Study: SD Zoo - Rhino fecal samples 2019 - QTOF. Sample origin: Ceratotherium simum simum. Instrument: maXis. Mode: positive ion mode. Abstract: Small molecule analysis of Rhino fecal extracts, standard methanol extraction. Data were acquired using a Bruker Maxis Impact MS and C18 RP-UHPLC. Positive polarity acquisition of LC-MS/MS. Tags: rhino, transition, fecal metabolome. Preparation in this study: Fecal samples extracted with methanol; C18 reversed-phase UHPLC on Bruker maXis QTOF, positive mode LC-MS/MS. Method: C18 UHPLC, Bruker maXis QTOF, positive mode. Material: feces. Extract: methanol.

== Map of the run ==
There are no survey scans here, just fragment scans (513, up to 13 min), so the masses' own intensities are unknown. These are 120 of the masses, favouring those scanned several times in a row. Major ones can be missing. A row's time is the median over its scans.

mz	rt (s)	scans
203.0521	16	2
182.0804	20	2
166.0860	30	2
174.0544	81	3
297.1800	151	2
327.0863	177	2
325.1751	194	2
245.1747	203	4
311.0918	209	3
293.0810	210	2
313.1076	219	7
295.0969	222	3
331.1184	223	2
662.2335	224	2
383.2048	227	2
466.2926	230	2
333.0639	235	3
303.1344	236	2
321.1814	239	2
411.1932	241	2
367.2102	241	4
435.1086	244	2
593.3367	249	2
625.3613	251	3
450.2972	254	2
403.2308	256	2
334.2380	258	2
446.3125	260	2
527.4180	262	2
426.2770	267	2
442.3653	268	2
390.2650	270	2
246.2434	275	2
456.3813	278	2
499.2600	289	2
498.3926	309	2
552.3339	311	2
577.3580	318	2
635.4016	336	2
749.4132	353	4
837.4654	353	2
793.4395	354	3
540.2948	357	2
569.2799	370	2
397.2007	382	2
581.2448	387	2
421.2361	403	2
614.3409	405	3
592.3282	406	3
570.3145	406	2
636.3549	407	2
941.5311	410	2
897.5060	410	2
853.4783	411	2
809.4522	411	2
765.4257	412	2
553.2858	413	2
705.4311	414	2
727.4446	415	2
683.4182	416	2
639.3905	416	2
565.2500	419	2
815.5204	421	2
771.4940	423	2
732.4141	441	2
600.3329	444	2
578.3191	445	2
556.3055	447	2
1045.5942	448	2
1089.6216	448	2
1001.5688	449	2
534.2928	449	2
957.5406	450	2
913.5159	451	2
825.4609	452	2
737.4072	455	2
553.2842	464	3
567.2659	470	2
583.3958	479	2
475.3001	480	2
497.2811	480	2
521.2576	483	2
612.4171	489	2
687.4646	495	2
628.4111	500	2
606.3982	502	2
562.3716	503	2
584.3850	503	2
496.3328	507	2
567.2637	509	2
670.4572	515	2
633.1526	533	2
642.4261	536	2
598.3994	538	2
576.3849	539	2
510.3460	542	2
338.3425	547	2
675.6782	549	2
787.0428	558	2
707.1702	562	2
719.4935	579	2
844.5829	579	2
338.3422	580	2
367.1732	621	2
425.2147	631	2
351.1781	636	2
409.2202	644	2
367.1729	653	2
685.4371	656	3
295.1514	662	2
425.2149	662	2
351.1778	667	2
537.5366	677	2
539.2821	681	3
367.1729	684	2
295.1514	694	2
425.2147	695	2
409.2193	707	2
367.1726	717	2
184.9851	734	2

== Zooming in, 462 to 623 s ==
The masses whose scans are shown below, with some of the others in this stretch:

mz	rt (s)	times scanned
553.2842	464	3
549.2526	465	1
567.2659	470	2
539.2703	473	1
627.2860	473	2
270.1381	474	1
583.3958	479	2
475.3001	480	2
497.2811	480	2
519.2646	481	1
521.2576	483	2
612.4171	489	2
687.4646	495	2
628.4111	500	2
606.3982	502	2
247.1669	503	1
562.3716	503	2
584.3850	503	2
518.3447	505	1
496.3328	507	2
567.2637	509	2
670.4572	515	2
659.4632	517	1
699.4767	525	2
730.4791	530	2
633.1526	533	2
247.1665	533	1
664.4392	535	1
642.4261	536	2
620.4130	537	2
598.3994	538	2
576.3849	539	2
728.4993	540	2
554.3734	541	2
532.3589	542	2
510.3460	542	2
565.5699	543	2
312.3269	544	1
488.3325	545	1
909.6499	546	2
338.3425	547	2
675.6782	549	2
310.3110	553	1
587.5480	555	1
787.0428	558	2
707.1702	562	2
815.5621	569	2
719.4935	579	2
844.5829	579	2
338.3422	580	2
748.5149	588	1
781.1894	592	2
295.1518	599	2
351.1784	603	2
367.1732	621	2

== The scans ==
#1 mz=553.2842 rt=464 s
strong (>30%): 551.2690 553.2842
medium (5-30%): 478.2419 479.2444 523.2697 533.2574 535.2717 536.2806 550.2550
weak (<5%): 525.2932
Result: Tentative formulas, best first: C29H47O6P2+ 0.44. Precursor loses H2O to 535.2717.

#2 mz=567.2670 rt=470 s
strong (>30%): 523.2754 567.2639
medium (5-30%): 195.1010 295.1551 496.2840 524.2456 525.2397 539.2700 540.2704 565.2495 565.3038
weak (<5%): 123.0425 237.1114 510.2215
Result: Precursor loses CO to 539.2700, CO2 to 523.2754.

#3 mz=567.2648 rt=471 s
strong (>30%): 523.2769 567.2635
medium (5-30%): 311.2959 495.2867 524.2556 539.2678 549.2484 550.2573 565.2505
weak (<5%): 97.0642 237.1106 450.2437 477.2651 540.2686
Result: Precursor loses CO to 539.2678, HNCO to 524.2556.

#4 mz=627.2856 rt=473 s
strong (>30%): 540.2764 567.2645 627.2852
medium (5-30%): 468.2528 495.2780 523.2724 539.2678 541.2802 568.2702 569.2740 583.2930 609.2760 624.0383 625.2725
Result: Tentative formulas, best first: C27H47O16+ 0.76; C40H39N2O5+ 0.16. Top candidate: [M+H]+ of C27H46O16. Assuming C27H47O16+: assigned ions: 609.2760 C27H45O15+, 583.2930 C26H47O14+, 567.2645 C25H43O14+, 539.2678 C24H43O13+, 523.2724 C24H43O12+, 495.2780 C23H43O11+. Precursor loses H2O to 609.2760, CO2 to 583.2930, C2H4O2 to 567.2645.

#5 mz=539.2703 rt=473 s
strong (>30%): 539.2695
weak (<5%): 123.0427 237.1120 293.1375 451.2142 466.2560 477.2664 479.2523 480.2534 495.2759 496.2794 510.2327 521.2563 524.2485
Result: Best ion formula, uncertain: C31H37F2N2O4+. (p = 0.58).
Structure candidates for C31H36F2N2O4 [M+H]+, most likely first:
- 0.21 CCCCCCCCCCc1c2c(nc3cc(F)cc(F)c13)-c1cc3c(c(=O)n1C2)COC(=O)CC3(O)CC
- 0.17 CCCCCCCCCCc1c2c(nc3cc(F)c(F)cc13)-c1cc3c(c(=O)n1C2)COC(=O)CC3(O)CC
- 0.62 other
Fragment ions:
- 237.1120: C13H17O4+
- 466.2560: C29H34F2NO2+
- 479.2523: C29H33F2N2O2+
- 480.2534: C29H35FNO4+
- 521.2563: C31H35F2N2O3+
- 539.2695: precursor

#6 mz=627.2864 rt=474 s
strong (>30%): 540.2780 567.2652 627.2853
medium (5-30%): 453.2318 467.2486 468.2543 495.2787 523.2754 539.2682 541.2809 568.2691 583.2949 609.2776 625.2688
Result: Tentative formulas, best first: C27H47O16+ 0.77; C33H43N2O10+ 0.11. Top candidate: [M+H]+ of C27H46O16. Assuming C27H47O16+: fragments: 609.2776 C27H45O15+, 583.2949 C26H47O14+, 567.2652 C25H43O14+, 539.2682 C24H43O13+, 523.2754 C24H43O12+, 495.2787 C23H43O11+, 467.2486 C21H39O11+, 453.2318 C20H37O11+. Precursor loses CO2 to 583.2949, C2H4O2 to 567.2652.

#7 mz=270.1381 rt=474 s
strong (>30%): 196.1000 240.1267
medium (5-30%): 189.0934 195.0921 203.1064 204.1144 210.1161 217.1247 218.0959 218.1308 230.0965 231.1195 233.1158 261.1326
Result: Precursor loses CH2O to 240.1267, C2H4O2 to 210.1161.

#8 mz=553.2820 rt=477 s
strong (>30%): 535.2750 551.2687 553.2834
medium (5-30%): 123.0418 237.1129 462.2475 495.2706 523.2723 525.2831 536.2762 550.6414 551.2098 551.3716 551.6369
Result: Precursor loses CO to 525.2831, CH2O to 523.2723.

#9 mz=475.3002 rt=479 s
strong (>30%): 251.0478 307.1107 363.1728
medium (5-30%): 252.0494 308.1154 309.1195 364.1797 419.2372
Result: Likely formula C28H43O4P ([M+H]+, ion C28H44O4P+). (p = 0.90). Likely class: Organic phosphoric acids and derivatives.
Fragment ions:
- 307.1107: C16H20O4P+
- 363.1728: C20H28O4P+

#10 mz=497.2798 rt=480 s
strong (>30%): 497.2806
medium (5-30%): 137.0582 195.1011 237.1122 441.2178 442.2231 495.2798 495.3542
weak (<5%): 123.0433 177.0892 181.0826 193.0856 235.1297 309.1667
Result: Comes out with scan 9, and the two masses fit one molecule, C28H43O4P, as [M+H]+ there and [M+Na]+ here. From this scan alone: Tentatively Cc1c(C)c(S(=O)(=O)NC(N)=NCCCC(N)C(=O)OC(C)(C)C)c(C)c2c1OC(C)(C)CC2 (C24H40N4O5S, [M+H]+). This scan alone may not settle the call. (p = 0.52).
Structure candidates for C24H40N4O5S [M+H]+, most likely first:
- 0.52 Cc1c(C)c(S(=O)(=O)NC(N)=NCCCC(N)C(=O)OC(C)(C)C)c(C)c2c1OC(C)(C)CC2
- 0.48 other
Fragment ions:
- 181.0826: C5H13N2O5+
- 193.0856: C11H13O3+
- 195.1011: C11H15O3+
- 235.1297: C9H19N2O5+
- 441.2178: C20H33N4O5S+
- 497.2806: precursor

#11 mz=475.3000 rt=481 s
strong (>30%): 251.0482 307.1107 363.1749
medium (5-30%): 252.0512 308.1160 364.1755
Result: Likely formula C28H43O4P ([M+H]+, ion C28H44O4P+).

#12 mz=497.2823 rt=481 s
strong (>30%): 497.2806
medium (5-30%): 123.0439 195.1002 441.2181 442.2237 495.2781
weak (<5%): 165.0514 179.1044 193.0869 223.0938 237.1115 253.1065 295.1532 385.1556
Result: Elutes with scan 9, and together they fit one molecule, C28H43O4P, as [M+H]+ there and [M+Na]+ here. From this scan alone: Tentatively Cc1c(C)c(S(=O)(=O)NC(N)=NCCCC(N)C(=O)OC(C)(C)C)c(C)c2c1OC(C)(C)CC2 (C24H40N4O5S, [M+H]+). This scan alone may not settle the call. (p = 0.51).
Structure candidates for C24H40N4O5S [M+H]+, most likely first:
- 0.51 Cc1c(C)c(S(=O)(=O)NC(N)=NCCCC(N)C(=O)OC(C)(C)C)c(C)c2c1OC(C)(C)CC2
- 0.49 other
Fragment ions:
- 165.0514: C4H9N2O5+
- 195.1002: C11H15O3+
- 295.1532: C16H23O5+
- 385.1556: C16H25N4O5S+
- 441.2181: C20H33N4O5S+

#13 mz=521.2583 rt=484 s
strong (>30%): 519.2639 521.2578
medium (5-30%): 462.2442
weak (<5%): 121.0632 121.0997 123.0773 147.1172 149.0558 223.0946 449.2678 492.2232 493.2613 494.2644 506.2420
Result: Precursor loses CO to 493.2613. Small ions: 147.1172 C11H15+.

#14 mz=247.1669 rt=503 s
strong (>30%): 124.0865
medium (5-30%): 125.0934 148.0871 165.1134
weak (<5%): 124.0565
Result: Best ion formula, uncertain: C12H19N6+. (p = 0.74).
Fragment ions:
- 124.0865: C6H10N3+
- 148.0871: C8H10N3+
- 165.1134: C8H13N4+

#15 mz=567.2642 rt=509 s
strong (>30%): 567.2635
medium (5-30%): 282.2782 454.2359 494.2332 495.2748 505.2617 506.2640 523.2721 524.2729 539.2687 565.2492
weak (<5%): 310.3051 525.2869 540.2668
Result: Precursor loses CO to 539.2687, CO2 to 523.2721.

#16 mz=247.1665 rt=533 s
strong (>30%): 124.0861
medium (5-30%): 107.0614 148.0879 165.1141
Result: Best ion formula, uncertain: C12H19N6+. (p = 0.74).
Fragment ions:
- 124.0861: C6H10N3+
- 165.1141: C8H13N4+

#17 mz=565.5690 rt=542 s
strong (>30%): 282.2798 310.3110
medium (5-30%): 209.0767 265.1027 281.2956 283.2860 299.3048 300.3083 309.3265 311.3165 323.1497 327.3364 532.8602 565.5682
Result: [M+H]+ of C36H72N2O2; probably N-[2-(hexadecanoylamino)ethyl]octadecanamide, CCCCCCCCCCCCCCCCCC(=O)NCCNC(=O)CCCCCCCCCCCCCCC or a near isomer. (p = 0.71).
Fragment ions:
- 281.2956: C18H37N2+
- 282.2798: C18H36NO+
- 299.3048: C18H39N2O+
- 309.3265: C20H41N2+
- 310.3110: C20H40NO+
- 327.3364: C20H43N2O+
- 565.5682: precursor

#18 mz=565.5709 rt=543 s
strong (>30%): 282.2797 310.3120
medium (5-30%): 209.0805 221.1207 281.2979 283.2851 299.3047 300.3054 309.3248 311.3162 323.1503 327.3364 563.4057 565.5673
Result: [M+H]+ of C36H72N2O2; probably N-[2-(hexadecanoylamino)ethyl]octadecanamide, CCCCCCCCCCCCCCCCCC(=O)NCCNC(=O)CCCCCCCCCCCCCCC or a near isomer.

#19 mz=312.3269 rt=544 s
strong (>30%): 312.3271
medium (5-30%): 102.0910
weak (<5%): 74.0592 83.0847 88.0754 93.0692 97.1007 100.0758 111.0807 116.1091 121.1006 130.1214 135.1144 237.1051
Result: Likely formula C20H41NO ([M+H]+, ion C20H42NO+). (p = 0.90).
Structure candidates for C20H41NO [M+H]+, most likely first:
- 0.13 Icosanamide, CCCCCCCCCCCCCCCCCCCC(N)=O
- 0.87 other
Fragment ions:
- 74.0592: C3H8NO+
- 83.0847: C6H11+
- 88.0754: C4H10NO+
- 93.0692: C7H9+
- 97.1007: C7H13+
- 100.0758: C5H10NO+
- 102.0910: C5H12NO+
- 111.0807: C7H11O+
- 121.1006: C9H13+
- 130.1214: C7H16NO+
- 312.3271: precursor

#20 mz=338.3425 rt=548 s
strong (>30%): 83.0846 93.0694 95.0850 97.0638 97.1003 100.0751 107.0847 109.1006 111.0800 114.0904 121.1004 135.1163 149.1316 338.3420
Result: The ion is C22H44NO+. (p = 1.00).
Fragment ions:
- 83.0846: C6H11+
- 93.0694: C7H9+
- 95.0850: C7H11+
- 97.0638: C6H9O+
- 97.1003: C7H13+
- 100.0751: C5H10NO+
- 107.0847: C8H11+
- 109.1006: C8H13+
- 111.0800: C7H11O+
- 114.0904: C6H12NO+
- 121.1004: C9H13+
- 135.1163: C10H15+
- 149.1316: C11H17+
- 338.3420: precursor

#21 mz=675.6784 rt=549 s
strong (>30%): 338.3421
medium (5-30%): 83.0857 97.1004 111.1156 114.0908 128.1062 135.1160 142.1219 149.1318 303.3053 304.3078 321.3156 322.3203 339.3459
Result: The ion is C44H87N2O2+. (p = 0.99). Likely class: Fatty Acyls.
Fragment ions:
- 83.0857: C6H11+
- 97.1004: C7H13+
- 111.1156: C8H15+
- 114.0908: C6H12NO+
- 128.1062: C7H14NO+
- 135.1160: C10H15+
- 142.1219: C8H16NO+
- 149.1318: C11H17+
- 303.3053: C22H39+
- 321.3156: C22H41O+
- 338.3421: C22H44NO+

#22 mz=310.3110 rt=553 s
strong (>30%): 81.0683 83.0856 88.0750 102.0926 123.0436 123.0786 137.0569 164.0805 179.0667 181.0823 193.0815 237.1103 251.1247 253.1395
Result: Best ion formula, uncertain: C20H40NO+. This scan alone may not settle the call. Some main peaks are unassigned, so the spectrum may be mixed.

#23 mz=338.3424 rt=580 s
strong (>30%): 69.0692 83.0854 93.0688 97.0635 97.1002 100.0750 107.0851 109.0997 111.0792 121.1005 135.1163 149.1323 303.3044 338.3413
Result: Likely formula C22H43NO ([M+H]+, ion C22H44NO+). (p = 0.95). Likely class: Fatty Acyls.
Fragment ions:
- 69.0692: C5H9+
- 83.0854: C6H11+
- 93.0688: C7H9+
- 97.0635: C6H9O+
- 97.1002: C7H13+
- 100.0750: C5H10NO+
- 107.0851: C8H11+
- 109.0997: C8H13+
- 111.0792: C7H11O+
- 121.1005: C9H13+
- 135.1163: C10H15+
- 149.1323: C11H17+
- 303.3044: C22H39+
- 338.3413: precursor

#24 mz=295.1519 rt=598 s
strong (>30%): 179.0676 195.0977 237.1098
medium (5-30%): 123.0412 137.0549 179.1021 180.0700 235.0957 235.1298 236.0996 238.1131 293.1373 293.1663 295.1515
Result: Best ion formula, uncertain: C14H24NaO5+. (p = 0.80).
Structure candidates for C14H24O5 [M+Na]+, most likely first:
- 0.16 1,2-bis[(4S)-2,2-dimethyl-1,3-dioxolan-4-yl]but-3-en-2-ol, C=CC(O)(CC1COC(C)(C)O1)C1COC(C)(C)O1
- 0.84 other
Fragment ions:
- 179.0676: C8H12NaO3+
- 195.0977: C9H16NaO3+
- 235.1298: C12H20NaO3+
- 295.1515: precursor

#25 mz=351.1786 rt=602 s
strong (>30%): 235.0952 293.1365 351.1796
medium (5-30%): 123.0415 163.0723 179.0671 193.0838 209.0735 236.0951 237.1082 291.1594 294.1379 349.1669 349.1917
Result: Likely formula C17H28O6 ([M+Na]+, ion C17H28NaO6+).

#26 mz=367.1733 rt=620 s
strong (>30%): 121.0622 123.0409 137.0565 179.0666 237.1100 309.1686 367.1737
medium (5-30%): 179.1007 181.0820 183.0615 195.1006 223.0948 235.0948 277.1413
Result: Likely formula C17H28O7 ([M+Na]+, ion C17H28NaO7+). This scan alone may not settle the call. (p = 0.76).
Fragment ions:
- 121.0622: C6H10NaO+
- 137.0565: C6H10NaO2+
- 179.0666: C8H12NaO3+
- 181.0820: C8H14NaO3+
- 183.0615: C7H12NaO4+
- 195.1006: C11H15O3+
- 235.0948: C11H16NaO4+
- 367.1737: precursor

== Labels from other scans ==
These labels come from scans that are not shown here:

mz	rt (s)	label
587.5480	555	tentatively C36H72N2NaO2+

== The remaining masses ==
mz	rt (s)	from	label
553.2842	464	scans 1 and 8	not assigned
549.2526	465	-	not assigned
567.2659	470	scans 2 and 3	not assigned
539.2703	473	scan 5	tentatively C31H37F2N2O4+
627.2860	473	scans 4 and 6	not assigned
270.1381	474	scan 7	not assigned
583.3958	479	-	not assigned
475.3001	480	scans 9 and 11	probably C28H43O4P [M+H]+
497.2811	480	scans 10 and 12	tentatively Cc1c(C)c(S(=O)(=O)NC(N)=NCCCC(N)C(=O)OC(C)(C)C)c(C)c2c1OC(C)(C)CC2, C24H40N4O5S [M+H]+
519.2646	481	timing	probably [M+Na]+ of the molecule that gives 497.2811 (C24H40N4O5S)
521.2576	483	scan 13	not assigned
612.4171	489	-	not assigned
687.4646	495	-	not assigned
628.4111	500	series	probably an ethoxylated polymer, in a series 44.026 Da apart in neutral mass
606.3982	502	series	probably an ethoxylated polymer, in a series 44.026 Da apart in neutral mass
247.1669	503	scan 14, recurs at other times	tentatively C12H19N6+ (perhaps background, or a peak's tail)
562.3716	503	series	probably an ethoxylated polymer, in a series 44.026 Da apart in neutral mass
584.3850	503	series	probably an ethoxylated polymer, in a series 44.026 Da apart in neutral mass
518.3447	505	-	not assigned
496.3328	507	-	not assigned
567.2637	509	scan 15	not assigned
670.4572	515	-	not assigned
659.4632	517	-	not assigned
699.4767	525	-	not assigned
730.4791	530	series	probably an ethoxylated polymer, in a series 44.026 Da apart in neutral mass
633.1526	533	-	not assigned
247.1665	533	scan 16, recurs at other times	tentatively C12H19N6+ (perhaps background, or a peak's tail)
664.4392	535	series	probably an ethoxylated polymer, in a series 44.026 Da apart in neutral mass
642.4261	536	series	probably an ethoxylated polymer, in a series 44.026 Da apart in neutral mass
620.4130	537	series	probably an ethoxylated polymer, in a series 44.026 Da apart in neutral mass
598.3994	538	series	probably an ethoxylated polymer, in a series 44.026 Da apart in neutral mass
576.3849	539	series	probably an ethoxylated polymer, in a series 44.026 Da apart in neutral mass
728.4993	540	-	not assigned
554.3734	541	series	probably an ethoxylated polymer, in a series 44.026 Da apart in neutral mass
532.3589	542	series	probably an ethoxylated polymer, in a series 44.026 Da apart in neutral mass
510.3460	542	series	probably an ethoxylated polymer, in a series 44.026 Da apart in neutral mass
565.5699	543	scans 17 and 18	likely N-[2-(hexadecanoylamino)ethyl]octadecanamide or an isomer, C36H72N2O2 [M+H]+, usually a lab contaminant
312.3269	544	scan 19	probably C20H41NO [M+H]+
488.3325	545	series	probably an ethoxylated polymer, in a series 44.026 Da apart in neutral mass
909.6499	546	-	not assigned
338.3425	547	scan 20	C22H44NO+
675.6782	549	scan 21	C44H87N2O2+
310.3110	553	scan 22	tentatively C20H40NO+ (the spectrum may be mixed)
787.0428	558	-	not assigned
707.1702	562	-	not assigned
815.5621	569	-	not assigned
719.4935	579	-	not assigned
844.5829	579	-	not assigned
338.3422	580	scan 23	probably C22H43NO [M+H]+
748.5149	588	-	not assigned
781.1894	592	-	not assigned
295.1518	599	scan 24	tentatively C14H24NaO5+
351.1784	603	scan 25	probably C17H28O6 [M+Na]+
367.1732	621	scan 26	probably C17H28O7 [M+Na]+

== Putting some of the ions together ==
- At 480 s, 2 masses probably come from one molecule, tentatively Cc1c(C)c(S(=O)(=O)NC(N)=NCCCC(N)C(=O)OC(C)(C)C)c(C)c2c1OC(C)(C)CC2 (C24H40N4O5S): 497.2811 [M+H]+ and 519.2646 [M+Na]+.